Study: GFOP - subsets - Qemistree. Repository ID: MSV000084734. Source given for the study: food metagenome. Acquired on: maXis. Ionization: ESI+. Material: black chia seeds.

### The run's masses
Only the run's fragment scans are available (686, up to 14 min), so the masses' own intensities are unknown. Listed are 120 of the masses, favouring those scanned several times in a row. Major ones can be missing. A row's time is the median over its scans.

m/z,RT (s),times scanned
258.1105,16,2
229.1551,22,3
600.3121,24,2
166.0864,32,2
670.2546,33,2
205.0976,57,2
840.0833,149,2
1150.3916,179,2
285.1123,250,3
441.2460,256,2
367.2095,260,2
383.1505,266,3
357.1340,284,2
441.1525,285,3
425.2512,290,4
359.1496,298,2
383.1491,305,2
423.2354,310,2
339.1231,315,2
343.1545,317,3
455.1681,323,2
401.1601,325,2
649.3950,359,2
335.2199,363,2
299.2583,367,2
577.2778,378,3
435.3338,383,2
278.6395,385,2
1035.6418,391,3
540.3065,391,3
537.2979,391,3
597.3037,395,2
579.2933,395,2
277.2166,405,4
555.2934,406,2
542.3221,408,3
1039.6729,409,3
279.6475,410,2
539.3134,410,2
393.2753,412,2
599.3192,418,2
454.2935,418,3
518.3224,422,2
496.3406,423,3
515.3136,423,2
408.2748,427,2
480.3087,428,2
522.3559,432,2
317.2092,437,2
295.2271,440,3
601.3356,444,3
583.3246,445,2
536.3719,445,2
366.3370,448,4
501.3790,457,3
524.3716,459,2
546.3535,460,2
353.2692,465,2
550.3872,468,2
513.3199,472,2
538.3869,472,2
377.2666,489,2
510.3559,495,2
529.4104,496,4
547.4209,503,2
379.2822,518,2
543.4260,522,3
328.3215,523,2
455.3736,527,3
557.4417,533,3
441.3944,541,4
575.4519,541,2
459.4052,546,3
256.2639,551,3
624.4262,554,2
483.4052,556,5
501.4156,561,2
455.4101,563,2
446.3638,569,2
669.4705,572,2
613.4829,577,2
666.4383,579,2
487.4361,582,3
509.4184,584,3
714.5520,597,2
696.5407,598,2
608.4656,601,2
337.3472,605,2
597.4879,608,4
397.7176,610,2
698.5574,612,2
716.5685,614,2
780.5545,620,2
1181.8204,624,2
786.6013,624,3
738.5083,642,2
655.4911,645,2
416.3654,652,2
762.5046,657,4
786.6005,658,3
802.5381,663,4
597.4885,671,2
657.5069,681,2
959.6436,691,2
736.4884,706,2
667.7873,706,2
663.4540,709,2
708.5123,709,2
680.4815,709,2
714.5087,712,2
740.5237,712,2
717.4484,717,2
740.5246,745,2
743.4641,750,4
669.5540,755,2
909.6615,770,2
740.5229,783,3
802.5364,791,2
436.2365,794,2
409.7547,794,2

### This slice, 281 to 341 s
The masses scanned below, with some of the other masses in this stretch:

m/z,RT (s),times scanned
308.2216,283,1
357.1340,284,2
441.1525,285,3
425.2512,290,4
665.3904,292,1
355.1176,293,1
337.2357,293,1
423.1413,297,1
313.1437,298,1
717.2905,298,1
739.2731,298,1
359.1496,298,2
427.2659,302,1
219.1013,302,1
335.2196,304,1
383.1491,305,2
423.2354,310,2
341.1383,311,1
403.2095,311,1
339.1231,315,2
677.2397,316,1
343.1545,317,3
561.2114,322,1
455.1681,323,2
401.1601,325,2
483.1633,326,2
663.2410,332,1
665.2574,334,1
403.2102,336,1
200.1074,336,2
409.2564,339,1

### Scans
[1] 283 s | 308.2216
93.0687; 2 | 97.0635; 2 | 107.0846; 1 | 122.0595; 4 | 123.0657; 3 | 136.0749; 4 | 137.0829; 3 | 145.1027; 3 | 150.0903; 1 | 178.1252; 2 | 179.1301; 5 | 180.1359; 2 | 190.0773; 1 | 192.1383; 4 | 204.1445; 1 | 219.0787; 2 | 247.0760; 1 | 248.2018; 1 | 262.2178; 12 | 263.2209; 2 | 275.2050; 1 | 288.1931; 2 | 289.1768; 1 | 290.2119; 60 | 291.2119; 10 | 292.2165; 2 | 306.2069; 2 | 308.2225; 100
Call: Neutral losses: H2O to 290.2119. Ranked ion formulas (unconfirmed): C18H30NO3+, score 0.95. If right, neutral C18H29NO3, [M+H]+. Under C18H30NO3+: assigned ions: 290.2119 C18H28NO2+, 262.2178 C17H28NO+, 192.1383 C12H18NO+, 136.0749 C8H10NO+, 122.0595 C7H8NO+. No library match.

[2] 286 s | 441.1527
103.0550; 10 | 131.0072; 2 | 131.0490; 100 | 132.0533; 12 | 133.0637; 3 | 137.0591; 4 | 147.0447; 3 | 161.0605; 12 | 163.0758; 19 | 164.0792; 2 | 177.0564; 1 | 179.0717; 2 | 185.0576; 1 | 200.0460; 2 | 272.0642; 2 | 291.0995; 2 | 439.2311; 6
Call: Likely formula C22H26O8 ([M+Na]+, ion C22H26NaO8+).
Annotated peaks:
  163.0758 C10H11O2+
  161.0605 C10H9O2+
  131.0490 C9H7O+
  103.0550 C8H7+

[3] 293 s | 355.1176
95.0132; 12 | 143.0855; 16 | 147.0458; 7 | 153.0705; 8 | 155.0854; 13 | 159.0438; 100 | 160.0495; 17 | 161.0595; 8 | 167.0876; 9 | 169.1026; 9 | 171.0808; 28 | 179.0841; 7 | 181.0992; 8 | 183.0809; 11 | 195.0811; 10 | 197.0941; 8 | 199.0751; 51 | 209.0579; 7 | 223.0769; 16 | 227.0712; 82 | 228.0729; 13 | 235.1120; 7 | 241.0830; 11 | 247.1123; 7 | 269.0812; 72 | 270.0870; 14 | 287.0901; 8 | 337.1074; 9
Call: Likely formula C20H18O6 ([M+H]+, ion C20H19O6+).
Annotated peaks:
  337.1074 C20H17O5+ loss of H2O
  269.0812 C16H13O4+ loss of C4H6O2
  247.1123 C18H15O+
  235.1120 C17H15O+
  227.0712 C14H11O3+
  199.0751 C13H11O2+
  195.0811 C14H11O+
  183.0809 C13H11O+
  171.0808 C12H11O+
  161.0595 C10H9O2+
  159.0438 C10H7O2+
  155.0854 C12H11+
  153.0705 C12H9+
  143.0855 C11H11+
  95.0132 C5H3O2+

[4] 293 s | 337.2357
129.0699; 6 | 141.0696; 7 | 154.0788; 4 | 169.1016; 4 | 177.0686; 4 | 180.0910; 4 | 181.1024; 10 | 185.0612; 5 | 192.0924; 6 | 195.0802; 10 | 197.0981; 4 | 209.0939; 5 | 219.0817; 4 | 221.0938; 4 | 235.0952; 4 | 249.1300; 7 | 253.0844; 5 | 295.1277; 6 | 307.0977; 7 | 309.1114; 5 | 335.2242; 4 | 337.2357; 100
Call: Tentative composition C18H34NaO4+. Another ion of the same compound would help confirm this.

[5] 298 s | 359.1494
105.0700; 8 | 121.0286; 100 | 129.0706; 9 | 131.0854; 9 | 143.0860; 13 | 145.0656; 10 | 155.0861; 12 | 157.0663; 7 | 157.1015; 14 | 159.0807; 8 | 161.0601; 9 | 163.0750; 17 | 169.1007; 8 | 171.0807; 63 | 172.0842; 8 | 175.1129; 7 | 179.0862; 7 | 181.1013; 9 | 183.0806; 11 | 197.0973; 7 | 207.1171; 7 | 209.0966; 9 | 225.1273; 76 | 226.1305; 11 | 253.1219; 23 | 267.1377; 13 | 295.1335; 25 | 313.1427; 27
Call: Likely formula C20H22O6 ([M+H]+, ion C20H23O6+).
Annotated peaks:
  313.1427 C19H21O4+ loss of CH2O2
  295.1335 C19H19O3+ loss of CH2O2 + H2O
  267.1377 C18H19O2+ loss of C2H4O4
  253.1219 C17H17O2+
  225.1273 C16H17O+
  209.0966 C15H13O+
  207.1171 C16H15+
  197.0973 C14H13O+
  183.0806 C13H11O+
  181.1013 C14H13+
  179.0862 C14H11+
  175.1129 C12H15O+
  171.0807 C12H11O+
  169.1007 C13H13+
  163.0750 C10H11O2+
  161.0601 C10H9O2+
  159.0807 C11H11O+
  157.1015 C12H13+
  155.0861 C12H11+
  145.0656 C10H9O+
  143.0860 C11H11+
  131.0854 C10H11+
  129.0706 C10H9+
  121.0286 C7H5O2+
  105.0700 C8H9+

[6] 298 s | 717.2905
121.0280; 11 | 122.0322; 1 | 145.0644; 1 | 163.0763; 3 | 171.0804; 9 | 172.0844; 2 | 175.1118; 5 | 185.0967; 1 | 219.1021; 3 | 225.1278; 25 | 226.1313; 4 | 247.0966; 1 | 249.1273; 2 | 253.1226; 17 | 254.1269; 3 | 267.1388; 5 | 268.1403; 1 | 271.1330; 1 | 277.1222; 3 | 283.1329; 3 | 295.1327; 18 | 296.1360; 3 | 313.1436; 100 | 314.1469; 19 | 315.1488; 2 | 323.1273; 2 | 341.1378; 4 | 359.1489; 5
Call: Tentative composition C40H45O12+.
Annotated peaks:
  359.1489 C20H23O6+
  313.1436 C19H21O4+
  295.1327 C19H19O3+
  267.1388 C18H19O2+
  253.1226 C17H17O2+
  225.1278 C16H17O+
  175.1118 C12H15O+
  171.0804 C12H11O+
  121.0280 C7H5O2+
Possible structures for C20H22O6 [2M+H]+ (probability):
  CC12CC(c3ccoc3)OC(=O)C1CCC13COC(=O)C1CC(=O)CC23: 0.13
  not listed: 0.87

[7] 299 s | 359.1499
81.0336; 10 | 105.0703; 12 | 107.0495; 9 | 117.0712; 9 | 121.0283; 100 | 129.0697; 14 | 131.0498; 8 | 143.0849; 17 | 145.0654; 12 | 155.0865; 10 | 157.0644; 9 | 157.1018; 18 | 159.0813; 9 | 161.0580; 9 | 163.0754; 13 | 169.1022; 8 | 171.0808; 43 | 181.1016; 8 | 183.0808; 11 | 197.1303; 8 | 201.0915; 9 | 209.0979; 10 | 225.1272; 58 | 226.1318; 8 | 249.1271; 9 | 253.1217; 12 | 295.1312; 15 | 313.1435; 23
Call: Likely formula C20H22O6 ([M+H]+, ion C20H23O6+).
Annotated peaks:
  313.1435 C19H21O4+ loss of CH2O2
  253.1217 C17H17O2+
  249.1271 C18H17O+
  225.1272 C16H17O+
  201.0915 C13H13O2+
  183.0808 C13H11O+
  181.1016 C14H13+
  171.0808 C12H11O+
  169.1022 C13H13+
  163.0754 C10H11O2+
  159.0813 C11H11O+
  157.1018 C12H13+
  157.0644 C11H9O+
  155.0865 C12H11+
  145.0654 C10H9O+
  143.0849 C11H11+
  131.0498 C9H7O+
  129.0697 C10H9+
  121.0283 C7H5O2+
  107.0495 C7H7O+
  105.0703 C8H9+
  81.0336 C5H5O+

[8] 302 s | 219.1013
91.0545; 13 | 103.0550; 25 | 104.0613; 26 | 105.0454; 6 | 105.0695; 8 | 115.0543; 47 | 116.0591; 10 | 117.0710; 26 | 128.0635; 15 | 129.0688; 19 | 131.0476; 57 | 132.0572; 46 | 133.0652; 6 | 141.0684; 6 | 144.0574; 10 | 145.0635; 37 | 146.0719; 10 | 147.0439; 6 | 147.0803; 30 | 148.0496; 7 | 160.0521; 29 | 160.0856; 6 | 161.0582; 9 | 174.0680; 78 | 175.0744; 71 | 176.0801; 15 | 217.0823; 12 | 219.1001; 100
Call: Low-mass fragments fit 146.0719 C8H8N3+, 115.0543 C9H7+, 105.0695 C8H9+, 91.0545 C7H7+. Possible markers: 91.0545 (benzyl or tropylium). No formula scored well. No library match.

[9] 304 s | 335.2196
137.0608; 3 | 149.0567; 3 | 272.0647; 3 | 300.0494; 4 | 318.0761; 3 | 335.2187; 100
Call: Tentative composition C18H32NaO4+.

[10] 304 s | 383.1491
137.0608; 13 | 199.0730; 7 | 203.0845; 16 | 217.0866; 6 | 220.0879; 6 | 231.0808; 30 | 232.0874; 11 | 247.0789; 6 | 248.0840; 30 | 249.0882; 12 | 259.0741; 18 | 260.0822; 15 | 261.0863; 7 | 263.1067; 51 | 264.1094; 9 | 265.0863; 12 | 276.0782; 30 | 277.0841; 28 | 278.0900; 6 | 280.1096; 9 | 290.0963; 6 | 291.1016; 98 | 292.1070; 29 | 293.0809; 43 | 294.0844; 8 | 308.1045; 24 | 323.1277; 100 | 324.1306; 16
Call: Likely formula C22H22O6 ([M+H]+, ion C22H23O6+).
Annotated peaks:
  323.1277 C20H19O4+ loss of C2H4O2
  308.1045 C19H16O4+•
  293.0809 C18H13O4+ loss of C4H10O2
  291.1016 C19H15O3+ loss of C3H8O3
  276.0782 C18H12O3+•
  265.0863 C17H13O3+
  263.1067 C18H15O2+
  248.0840 C17H12O2+•
  231.0808 C17H11O+
  217.0866 C13H13O3+
  137.0608 C8H9O2+
Possible structures (probability):
  COc1cc(-c2c(C)c(COC(C)=O)cc3cc(OC)c(O)cc23)ccc1O as [M+H]+ (in silico): 0.07
  COc1cc(C2Oc3c(OC)cc(C=CCO)cc3C2COC(C)=O)ccc1O as [M+H-H2O]+ (in silico): 0.03
  not listed: 0.90

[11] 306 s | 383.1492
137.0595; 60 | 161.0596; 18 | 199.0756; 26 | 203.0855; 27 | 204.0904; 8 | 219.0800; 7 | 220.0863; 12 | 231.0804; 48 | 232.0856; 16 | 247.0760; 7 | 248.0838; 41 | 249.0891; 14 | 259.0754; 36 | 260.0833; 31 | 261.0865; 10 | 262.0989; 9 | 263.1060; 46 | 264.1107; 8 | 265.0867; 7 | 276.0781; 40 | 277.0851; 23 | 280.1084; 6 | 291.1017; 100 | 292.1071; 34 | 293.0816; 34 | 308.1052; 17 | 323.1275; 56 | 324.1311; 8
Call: The ion is C22H23O6+.
Annotated peaks:
  323.1275 C20H19O4+ loss of C2H4O2
  308.1052 C19H16O4+•
  293.0816 C18H13O4+ loss of C4H10O2
  291.1017 C19H15O3+ loss of C3H8O3
  276.0781 C18H12O3+•
  265.0867 C17H13O3+
  263.1060 C18H15O2+
  260.0833 C18H12O2+•
  248.0838 C17H12O2+•
  247.0760 C17H11O2+
  231.0804 C17H11O+
  219.0800 C16H11O+
  203.0855 C16H11+
  199.0756 C13H11O2+
  161.0596 C10H9O2+
  137.0595 C8H9O2+

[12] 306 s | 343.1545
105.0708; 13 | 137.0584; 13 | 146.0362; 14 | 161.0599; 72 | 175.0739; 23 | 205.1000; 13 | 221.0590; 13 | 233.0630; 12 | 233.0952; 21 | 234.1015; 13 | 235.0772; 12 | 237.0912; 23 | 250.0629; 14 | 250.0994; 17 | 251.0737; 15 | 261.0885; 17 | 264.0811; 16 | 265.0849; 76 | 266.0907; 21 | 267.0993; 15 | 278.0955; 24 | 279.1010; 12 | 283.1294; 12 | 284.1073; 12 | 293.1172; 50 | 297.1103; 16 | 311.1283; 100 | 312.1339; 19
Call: The ion is C20H23O5+. A better scan would help confirm this.

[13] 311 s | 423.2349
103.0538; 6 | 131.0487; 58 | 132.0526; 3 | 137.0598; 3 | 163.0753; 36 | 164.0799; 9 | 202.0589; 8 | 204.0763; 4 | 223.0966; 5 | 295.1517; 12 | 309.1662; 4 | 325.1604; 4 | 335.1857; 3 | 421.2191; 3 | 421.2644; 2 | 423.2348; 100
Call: Low-mass fragments fit 103.0538 C8H7+. Ranked ion formulas (unconfirmed): C19H39N2O4S2+, score 0.08. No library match.

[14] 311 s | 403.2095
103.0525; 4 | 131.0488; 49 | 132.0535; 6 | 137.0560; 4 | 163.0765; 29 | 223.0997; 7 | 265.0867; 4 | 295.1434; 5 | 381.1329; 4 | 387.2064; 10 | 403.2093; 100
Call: Tentatively Diacetoxy-6-gingerdiol, CCCCCC(CC(CCc1ccc(O)c(OC)c1)OC(C)=O)OC(C)=O or a related isomer (C21H32O6, [M+Na]+).
Annotated peaks:
  403.2093 precursor
  163.0765 C10H11O2+
  131.0488 C9H7O+

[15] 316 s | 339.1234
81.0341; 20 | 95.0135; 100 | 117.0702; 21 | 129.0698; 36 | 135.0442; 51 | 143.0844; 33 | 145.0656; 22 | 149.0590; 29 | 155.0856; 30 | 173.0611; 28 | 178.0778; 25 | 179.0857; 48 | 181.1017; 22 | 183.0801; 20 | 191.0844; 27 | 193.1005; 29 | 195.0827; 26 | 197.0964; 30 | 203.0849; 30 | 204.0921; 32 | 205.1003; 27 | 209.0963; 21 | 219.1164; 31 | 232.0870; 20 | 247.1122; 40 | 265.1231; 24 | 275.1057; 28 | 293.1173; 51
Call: The ion is C20H19O5+.
Annotated peaks:
  293.1173 C19H17O3+ loss of CH2O2
  265.1231 C18H17O2+ loss of C2H2O3
  247.1122 C18H15O+ loss of C2H4O4
  219.1164 C17H15+
  209.0963 C15H13O+
  203.0849 C16H11+
  197.0964 C14H13O+
  193.1005 C15H13+
  183.0801 C13H11O+
  181.1017 C14H13+
  179.0857 C14H11+
  178.0778 C14H10+•
  155.0856 C12H11+
  149.0590 C9H9O2+
  145.0656 C10H9O+
  135.0442 C8H7O2+
  129.0698 C10H9+
  117.0702 C9H9+
  95.0135 C5H3O2+
  81.0341 C5H5O+
Possible structures for C20H18O5 [M+H]+ (probability):
  Dugesin C, C=C1C2=C(CCC13CCC=C1C(=O)OCC13)C(=O)OC2c1ccoc1: 0.34
  CC1=C2CCC=C3C(=O)OCC32CCC2=C1C(c1ccoc1)OC2=O: 0.17
  not listed: 0.49

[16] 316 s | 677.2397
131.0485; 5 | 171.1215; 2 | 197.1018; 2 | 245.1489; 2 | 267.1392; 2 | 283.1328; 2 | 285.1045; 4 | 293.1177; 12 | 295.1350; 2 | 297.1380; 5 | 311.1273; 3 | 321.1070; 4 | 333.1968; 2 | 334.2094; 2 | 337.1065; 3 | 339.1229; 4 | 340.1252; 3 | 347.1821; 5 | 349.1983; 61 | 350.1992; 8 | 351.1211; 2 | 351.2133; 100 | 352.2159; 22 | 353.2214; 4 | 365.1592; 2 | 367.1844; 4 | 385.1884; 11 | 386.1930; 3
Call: Tentative composition C40H37O10+. Another ion of the same compound would help confirm this.

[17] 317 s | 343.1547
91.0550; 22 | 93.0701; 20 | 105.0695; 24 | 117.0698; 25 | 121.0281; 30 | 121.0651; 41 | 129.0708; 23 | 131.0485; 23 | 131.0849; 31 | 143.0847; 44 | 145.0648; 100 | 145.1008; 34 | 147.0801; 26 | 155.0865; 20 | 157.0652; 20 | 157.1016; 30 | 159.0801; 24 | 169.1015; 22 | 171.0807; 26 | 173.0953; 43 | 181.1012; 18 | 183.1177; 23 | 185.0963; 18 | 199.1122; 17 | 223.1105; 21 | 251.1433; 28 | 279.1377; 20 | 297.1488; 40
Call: Likely formula C20H22O5 ([M+H]+, ion C20H23O5+).
Annotated peaks:
  297.1488 C19H21O3+ loss of CH2O2
  279.1377 C19H19O2+ loss of CH2O2 + H2O
  251.1433 C18H19O+ loss of C2H4O4
  199.1122 C14H15O+
  185.0963 C13H13O+
  183.1177 C14H15+
  181.1012 C14H13+
  171.0807 C12H11O+
  169.1015 C13H13+
  159.0801 C11H11O+
  157.1016 C12H13+
  157.0652 C11H9O+
  155.0865 C12H11+
  147.0801 C10H11O+
  145.1008 C11H13+
  145.0648 C10H9O+
  131.0849 C10H11+
  131.0485 C9H7O+
  129.0708 C10H9+
  121.0651 C8H9O+
  121.0281 C7H5O2+
  117.0698 C9H9+
  105.0695 C8H9+
  93.0701 C7H9+
  91.0550 C7H7+

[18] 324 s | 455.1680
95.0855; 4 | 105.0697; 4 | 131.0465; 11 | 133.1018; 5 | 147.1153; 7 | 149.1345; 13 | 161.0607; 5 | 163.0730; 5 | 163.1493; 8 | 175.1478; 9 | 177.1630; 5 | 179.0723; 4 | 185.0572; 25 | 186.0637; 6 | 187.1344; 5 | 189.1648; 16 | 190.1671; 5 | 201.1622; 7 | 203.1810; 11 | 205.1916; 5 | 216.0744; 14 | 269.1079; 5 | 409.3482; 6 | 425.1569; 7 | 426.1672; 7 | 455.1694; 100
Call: Tentative composition C23H28NaO8+.
Annotated peaks:
  455.1694 precursor
  425.1569 C22H26NaO7+ loss of CH2O
  189.1648 C14H21+
  185.0572 C10H10NaO2+
  177.1630 C13H21+
  175.1478 C13H19+
  163.1493 C12H19+
  163.0730 C8H12NaO2+
  161.0607 C10H9O2+
  133.1018 C10H13+
  131.0465 C7H8NaO+
  105.0697 C8H9+
  95.0855 C7H11+

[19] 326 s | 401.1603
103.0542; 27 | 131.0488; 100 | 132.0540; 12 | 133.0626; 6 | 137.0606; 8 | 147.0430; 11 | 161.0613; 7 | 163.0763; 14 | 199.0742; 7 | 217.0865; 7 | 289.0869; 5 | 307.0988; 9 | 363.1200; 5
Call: The ion is C22H25O7+.
Annotated peaks:
  289.0869 C19H13O3+
  217.0865 C13H13O3+
  163.0763 C10H11O2+
  137.0606 C8H9O2+
  131.0488 C9H7O+
  103.0542 C8H7+

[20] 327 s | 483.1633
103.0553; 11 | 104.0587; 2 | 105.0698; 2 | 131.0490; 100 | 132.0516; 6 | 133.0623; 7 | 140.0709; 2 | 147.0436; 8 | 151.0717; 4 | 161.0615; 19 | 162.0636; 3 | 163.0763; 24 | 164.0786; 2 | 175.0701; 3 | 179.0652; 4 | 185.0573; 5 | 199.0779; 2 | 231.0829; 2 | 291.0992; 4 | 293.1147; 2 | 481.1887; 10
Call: Likely formula C24H28O9 ([M+Na]+, ion C24H28NaO9+). Likely class: Phenols.
Annotated peaks:
  291.0992 C17H16NaO3+
  185.0573 C10H10NaO2+
  163.0763 C10H11O2+
  147.0436 C9H7O2+
  133.0623 C7H10NaO+
  131.0490 C9H7O+
  103.0553 C8H7+
Possible structures for C24H28O9 [M+Na]+ (probability):
  COc1cc(C(O)C(COC(C)=O)Oc2ccc(C=CCOC(C)=O)cc2OC)ccc1O: 0.50
  COc1cc(C(O)C(COC(C)=O)Oc2ccc(C=CCOC(C)=O)cc2)cc(OC)c1O: 0.04
  not listed: 0.46

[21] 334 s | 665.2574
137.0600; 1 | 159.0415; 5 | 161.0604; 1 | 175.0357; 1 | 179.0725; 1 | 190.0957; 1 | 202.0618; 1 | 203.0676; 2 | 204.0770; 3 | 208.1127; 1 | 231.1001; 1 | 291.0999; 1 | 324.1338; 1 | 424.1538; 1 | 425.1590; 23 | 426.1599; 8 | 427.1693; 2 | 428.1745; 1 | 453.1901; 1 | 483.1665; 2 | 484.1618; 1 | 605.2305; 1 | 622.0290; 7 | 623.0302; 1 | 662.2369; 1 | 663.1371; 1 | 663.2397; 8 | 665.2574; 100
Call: Likely formula C34H42O12 ([M+Na]+, ion C34H42NaO12+).

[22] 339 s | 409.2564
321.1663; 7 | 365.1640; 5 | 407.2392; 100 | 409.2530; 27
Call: Tentative composition C21H38NaO6+.

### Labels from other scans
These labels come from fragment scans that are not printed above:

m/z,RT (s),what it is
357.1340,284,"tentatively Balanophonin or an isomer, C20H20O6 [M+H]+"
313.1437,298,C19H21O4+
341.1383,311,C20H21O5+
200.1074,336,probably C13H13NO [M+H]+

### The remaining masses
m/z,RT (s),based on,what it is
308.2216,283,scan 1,unlabelled
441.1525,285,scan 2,probably C22H26O8 [M+Na]+
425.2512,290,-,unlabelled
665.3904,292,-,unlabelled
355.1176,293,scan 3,probably C20H18O6 [M+H]+
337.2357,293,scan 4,tentatively C18H34NaO4+
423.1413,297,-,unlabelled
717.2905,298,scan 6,tentatively C40H45O12+
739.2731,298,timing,probably [2M+Na]+ of the molecule that gives 359.1496 (C20H22O6)
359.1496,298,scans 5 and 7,probably C20H22O6 [M+H]+
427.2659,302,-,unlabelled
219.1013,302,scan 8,unlabelled
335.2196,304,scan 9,tentatively C18H32NaO4+
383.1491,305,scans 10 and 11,probably C22H22O6 [M+H]+
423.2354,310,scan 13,unlabelled
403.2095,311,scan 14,"tentatively Diacetoxy-6-gingerdiol or an isomer, C21H32O6 [M+Na]+"
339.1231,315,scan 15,C20H19O5+
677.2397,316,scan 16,tentatively C40H37O10+
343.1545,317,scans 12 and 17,probably C20H22O5 [M+H]+
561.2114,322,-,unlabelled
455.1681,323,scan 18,tentatively C23H28NaO8+
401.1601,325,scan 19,C22H25O7+
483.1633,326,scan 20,probably C24H28O9 [M+Na]+
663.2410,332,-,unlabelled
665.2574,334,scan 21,probably C34H42O12 [M+Na]+
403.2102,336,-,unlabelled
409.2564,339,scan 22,tentatively C21H38NaO6+

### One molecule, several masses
- At 298 s, 2 masses probably come from one molecule, C20H22O6: 359.1496 [M+H]+ and 739.2731 [2M+Na]+.